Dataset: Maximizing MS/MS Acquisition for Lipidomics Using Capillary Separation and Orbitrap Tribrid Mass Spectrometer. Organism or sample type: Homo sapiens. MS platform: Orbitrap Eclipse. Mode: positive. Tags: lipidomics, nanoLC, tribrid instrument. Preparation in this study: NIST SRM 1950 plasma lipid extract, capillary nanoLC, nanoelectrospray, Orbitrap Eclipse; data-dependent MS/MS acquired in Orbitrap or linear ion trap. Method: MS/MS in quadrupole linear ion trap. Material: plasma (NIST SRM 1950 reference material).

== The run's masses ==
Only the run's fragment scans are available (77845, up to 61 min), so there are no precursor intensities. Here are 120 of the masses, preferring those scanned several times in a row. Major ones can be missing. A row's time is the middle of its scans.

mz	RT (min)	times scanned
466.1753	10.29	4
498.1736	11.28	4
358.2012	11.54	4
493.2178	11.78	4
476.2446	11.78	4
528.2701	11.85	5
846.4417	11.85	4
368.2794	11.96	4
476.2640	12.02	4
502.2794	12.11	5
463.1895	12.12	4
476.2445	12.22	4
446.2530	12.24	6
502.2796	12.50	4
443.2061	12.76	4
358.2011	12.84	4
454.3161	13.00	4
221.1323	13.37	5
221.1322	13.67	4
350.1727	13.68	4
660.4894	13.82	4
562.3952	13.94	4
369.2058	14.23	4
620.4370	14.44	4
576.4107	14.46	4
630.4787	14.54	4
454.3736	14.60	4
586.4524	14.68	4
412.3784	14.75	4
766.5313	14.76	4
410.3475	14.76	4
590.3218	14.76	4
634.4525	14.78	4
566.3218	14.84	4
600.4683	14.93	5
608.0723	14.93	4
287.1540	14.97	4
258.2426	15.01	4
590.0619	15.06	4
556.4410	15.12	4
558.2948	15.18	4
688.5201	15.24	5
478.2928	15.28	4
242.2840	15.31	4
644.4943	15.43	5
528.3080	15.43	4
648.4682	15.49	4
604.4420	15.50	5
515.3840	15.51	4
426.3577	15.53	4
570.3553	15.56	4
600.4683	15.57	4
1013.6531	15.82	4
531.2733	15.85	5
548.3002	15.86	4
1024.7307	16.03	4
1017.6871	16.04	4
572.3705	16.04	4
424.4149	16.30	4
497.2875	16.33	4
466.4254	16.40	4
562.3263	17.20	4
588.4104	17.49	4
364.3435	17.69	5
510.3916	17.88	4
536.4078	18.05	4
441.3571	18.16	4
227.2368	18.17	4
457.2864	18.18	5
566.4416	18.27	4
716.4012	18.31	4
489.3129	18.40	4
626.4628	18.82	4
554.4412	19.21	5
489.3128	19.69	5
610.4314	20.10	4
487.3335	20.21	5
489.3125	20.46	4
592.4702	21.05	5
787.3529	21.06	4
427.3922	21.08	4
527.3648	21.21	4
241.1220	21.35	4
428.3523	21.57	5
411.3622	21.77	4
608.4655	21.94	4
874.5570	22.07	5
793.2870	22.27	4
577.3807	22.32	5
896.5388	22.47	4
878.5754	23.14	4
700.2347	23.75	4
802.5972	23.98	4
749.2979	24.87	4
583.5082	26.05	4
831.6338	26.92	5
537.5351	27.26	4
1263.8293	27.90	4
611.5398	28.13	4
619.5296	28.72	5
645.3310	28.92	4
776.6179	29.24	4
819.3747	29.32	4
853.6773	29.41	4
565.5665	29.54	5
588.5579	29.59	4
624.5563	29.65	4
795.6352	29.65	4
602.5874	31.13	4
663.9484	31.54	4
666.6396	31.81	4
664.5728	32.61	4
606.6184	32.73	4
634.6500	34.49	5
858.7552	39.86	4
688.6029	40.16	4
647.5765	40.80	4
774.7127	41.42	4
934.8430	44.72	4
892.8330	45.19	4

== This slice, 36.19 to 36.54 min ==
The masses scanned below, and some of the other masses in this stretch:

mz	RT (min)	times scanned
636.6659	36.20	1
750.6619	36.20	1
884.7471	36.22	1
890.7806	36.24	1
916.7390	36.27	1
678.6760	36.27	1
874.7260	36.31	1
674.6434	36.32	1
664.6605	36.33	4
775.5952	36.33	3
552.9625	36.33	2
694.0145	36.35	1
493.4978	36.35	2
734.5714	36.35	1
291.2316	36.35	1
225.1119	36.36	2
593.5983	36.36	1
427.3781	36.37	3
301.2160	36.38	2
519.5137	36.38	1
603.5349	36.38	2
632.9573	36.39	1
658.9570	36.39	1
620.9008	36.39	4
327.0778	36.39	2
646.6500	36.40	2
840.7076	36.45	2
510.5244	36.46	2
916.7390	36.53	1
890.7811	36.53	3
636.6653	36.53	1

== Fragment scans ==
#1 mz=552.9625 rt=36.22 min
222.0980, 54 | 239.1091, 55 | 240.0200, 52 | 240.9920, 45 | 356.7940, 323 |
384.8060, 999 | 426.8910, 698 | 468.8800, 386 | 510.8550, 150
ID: Reads as inorganic or metal-containing ion. A better scan would help confirm this.

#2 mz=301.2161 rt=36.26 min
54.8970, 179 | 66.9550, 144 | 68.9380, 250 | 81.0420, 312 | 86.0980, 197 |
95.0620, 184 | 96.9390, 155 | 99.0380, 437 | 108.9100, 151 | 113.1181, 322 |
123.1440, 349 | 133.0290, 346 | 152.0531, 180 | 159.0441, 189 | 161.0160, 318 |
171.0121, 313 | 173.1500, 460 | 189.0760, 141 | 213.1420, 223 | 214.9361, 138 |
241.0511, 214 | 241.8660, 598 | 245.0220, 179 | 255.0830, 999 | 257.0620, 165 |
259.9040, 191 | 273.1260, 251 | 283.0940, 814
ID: Unassigned.

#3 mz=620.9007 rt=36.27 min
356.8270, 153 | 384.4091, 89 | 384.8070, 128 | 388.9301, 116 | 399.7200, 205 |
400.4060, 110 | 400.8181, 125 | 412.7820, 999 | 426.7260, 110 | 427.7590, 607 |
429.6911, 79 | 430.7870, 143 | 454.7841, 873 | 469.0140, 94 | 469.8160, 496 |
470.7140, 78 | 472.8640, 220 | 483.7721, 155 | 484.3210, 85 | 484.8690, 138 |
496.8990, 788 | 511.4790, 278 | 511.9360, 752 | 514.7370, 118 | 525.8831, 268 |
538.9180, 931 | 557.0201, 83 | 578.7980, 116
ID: Reads as inorganic or metal-containing ion.

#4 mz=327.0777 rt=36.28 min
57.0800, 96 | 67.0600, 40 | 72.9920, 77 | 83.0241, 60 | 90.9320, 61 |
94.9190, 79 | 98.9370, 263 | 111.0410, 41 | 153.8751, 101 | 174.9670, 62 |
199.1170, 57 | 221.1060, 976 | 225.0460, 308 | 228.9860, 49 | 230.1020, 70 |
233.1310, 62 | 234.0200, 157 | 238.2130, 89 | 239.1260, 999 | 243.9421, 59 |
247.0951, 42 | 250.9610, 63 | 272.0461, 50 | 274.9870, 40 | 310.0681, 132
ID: Not annotated.

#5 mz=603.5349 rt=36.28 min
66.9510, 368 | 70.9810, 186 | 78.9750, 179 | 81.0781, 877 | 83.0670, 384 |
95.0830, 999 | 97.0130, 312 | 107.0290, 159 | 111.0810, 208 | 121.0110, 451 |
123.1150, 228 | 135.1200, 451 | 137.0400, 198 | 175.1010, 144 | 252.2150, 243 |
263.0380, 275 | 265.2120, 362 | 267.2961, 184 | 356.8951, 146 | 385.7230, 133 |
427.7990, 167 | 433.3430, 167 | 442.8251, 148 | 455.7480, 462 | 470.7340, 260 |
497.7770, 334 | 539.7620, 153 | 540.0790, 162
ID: Best ion formula, uncertain: C39H71O4+.

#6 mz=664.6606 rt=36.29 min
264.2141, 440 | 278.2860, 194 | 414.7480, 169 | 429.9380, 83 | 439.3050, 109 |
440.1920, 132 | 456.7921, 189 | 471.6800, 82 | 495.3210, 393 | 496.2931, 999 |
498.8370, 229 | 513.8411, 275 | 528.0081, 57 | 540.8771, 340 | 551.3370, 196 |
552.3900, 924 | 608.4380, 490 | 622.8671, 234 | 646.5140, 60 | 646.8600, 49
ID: Ion formula C43H86NO3+; adduct and structure open. A better scan would help confirm this. Much of the strong signal is not assigned to this ion.

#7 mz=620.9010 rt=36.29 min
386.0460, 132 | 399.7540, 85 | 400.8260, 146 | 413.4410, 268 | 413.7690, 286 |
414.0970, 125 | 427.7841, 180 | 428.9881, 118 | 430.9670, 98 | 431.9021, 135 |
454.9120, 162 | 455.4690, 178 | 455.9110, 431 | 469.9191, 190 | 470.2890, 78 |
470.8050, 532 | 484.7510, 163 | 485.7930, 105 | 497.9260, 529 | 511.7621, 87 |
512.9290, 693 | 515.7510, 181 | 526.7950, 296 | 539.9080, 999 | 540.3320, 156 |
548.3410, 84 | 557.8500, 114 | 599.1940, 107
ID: Reads as inorganic or metal-containing ion.

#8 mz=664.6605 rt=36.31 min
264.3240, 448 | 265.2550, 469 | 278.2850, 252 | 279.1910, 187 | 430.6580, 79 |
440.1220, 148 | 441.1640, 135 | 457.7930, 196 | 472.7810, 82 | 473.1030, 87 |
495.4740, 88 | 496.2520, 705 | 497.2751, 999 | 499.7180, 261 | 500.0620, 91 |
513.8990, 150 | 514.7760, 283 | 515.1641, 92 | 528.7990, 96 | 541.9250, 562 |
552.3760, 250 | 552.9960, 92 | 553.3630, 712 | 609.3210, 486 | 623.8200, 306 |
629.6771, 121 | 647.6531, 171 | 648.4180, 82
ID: Ion formula C43H86NO3+; adduct and structure open. A better scan would help confirm this. Much of the strong signal is not assigned to this ion.

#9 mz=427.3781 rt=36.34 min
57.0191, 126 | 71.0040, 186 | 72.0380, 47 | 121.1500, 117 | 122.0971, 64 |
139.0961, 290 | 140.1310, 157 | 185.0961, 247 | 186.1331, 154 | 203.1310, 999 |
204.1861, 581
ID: Ion formula C26H51O4+; adduct and structure open. A better scan would help confirm this. Much of the strong signal is not assigned to this ion.

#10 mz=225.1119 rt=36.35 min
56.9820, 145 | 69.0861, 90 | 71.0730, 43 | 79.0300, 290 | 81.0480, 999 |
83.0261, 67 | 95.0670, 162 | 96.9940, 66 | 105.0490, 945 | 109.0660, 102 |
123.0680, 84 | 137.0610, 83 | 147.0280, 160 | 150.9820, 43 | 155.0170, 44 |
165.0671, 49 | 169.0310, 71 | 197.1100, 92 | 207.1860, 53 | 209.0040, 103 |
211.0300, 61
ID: Ion formula C12H17O4+; adduct and structure open. A better scan would help confirm this.

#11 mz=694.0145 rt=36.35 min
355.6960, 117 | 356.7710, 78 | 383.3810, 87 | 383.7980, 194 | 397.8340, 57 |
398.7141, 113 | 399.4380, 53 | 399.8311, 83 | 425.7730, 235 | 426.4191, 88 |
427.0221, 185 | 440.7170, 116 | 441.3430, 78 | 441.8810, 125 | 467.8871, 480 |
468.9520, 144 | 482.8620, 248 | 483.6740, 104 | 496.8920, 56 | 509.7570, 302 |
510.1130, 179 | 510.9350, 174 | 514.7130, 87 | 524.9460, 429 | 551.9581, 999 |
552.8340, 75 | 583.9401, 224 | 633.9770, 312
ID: Reads as inorganic or metal-containing ion.

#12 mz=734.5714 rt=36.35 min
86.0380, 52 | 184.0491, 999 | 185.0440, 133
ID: Ranked ion formulas (unconfirmed): C40H81NO8P+, score 0.09.

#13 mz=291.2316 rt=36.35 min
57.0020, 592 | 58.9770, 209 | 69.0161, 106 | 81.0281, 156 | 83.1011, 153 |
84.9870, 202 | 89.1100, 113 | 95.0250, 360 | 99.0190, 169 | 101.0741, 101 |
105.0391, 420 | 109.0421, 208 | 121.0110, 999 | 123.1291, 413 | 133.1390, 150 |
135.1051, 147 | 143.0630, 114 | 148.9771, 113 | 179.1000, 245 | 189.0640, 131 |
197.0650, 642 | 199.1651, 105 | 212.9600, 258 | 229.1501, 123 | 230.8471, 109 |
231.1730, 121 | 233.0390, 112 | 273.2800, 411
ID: Best ion formula, uncertain: C19H31O2+. Much of the strong signal is not assigned to this ion.

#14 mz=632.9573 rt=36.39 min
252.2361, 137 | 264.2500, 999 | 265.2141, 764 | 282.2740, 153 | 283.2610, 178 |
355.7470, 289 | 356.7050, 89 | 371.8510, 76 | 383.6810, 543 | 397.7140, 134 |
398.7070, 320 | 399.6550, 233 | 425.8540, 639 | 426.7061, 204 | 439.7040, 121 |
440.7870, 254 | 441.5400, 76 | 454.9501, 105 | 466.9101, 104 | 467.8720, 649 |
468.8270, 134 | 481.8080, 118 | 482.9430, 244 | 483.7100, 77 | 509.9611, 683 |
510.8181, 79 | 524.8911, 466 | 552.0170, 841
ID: Reads as inorganic or metal-containing ion.

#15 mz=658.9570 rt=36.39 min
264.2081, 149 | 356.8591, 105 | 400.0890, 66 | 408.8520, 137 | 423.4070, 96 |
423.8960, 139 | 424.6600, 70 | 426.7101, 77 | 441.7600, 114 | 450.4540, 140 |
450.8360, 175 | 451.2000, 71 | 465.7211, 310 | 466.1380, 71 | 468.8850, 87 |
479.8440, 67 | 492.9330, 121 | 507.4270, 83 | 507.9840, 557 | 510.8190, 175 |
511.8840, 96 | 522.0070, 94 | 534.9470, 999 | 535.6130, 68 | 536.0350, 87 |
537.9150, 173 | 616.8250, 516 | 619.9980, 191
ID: Reads as inorganic or metal-containing ion.

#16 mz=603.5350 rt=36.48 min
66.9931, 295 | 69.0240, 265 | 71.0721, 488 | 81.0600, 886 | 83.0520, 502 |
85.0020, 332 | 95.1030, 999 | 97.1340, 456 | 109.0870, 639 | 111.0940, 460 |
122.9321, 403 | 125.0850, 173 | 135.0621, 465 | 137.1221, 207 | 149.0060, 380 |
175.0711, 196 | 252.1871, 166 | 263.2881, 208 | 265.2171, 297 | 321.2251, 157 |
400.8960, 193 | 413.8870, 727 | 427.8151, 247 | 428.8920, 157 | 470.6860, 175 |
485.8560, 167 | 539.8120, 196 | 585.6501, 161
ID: Best ion formula, uncertain: C39H71O4+. A better scan would help confirm this.

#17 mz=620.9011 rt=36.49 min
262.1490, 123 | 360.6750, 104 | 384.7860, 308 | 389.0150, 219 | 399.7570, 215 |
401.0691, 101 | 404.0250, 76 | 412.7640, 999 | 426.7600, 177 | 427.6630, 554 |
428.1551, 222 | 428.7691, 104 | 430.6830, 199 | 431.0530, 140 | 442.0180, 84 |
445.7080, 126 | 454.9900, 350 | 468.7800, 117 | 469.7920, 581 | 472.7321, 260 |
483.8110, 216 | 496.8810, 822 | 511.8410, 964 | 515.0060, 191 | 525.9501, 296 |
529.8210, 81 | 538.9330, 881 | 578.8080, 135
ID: Reads as inorganic or metal-containing ion.

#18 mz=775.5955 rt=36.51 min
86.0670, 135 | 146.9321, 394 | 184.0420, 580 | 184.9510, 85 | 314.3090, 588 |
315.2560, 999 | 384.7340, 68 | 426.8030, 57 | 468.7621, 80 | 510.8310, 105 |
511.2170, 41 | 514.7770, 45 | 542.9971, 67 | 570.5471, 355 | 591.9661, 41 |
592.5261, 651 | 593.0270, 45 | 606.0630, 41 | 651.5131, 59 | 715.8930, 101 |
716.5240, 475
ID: Probably PC 34:2, C42H80NO8P, as [M+NH4]+.

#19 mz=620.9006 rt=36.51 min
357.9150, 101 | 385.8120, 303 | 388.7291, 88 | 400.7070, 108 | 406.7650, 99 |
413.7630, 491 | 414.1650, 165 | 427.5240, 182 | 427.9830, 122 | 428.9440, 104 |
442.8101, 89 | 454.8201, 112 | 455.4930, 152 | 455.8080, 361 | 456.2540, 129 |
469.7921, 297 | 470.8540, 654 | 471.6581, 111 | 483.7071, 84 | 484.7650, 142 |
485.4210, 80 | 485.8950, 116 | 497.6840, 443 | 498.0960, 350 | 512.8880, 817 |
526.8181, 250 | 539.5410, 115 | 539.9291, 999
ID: Reads as inorganic or metal-containing ion.

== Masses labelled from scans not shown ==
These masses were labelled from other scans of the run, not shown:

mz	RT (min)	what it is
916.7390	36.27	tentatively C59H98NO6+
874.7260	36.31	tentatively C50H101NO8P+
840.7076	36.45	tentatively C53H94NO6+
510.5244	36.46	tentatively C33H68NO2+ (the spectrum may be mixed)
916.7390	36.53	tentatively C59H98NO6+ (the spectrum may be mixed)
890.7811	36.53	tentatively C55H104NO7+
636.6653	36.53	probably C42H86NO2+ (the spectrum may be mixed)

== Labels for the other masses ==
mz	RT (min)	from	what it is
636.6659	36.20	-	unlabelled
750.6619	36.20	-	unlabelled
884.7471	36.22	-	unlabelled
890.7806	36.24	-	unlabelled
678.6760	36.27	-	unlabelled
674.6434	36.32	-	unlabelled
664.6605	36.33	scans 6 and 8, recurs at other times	probably C43H86NO3+ (the spectrum may be mixed) (perhaps background, or a peak's tail)
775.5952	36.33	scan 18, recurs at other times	likely PC 34:2, C42H80NO8P [M+NH4]+ (perhaps background, or a peak's tail)
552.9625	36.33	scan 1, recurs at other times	probably an inorganic or metal-containing ion (perhaps background, or a peak's tail)
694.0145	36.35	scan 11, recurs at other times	probably an inorganic or metal-containing ion (perhaps background, or a peak's tail)
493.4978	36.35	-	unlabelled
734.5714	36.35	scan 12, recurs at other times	unlabelled (perhaps background, or a peak's tail)
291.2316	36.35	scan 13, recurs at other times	tentatively C19H31O2+ (the spectrum may be mixed) (perhaps background, or a peak's tail)
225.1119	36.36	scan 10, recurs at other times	probably C12H17O4+ (perhaps background, or a peak's tail)
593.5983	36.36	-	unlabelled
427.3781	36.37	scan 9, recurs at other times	probably C26H51O4+ (the spectrum may be mixed) (perhaps background, or a peak's tail)
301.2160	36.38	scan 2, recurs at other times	unlabelled (perhaps background, or a peak's tail)
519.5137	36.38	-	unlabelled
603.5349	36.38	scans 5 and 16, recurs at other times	tentatively C39H71O4+ (perhaps background, or a peak's tail)
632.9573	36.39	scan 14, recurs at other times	probably an inorganic or metal-containing ion (perhaps background, or a peak's tail)
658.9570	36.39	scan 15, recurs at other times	probably an inorganic or metal-containing ion (perhaps background, or a peak's tail)
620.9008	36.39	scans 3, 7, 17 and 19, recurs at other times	probably an inorganic or metal-containing ion (perhaps background, or a peak's tail)
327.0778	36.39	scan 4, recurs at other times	unlabelled (perhaps background, or a peak's tail)
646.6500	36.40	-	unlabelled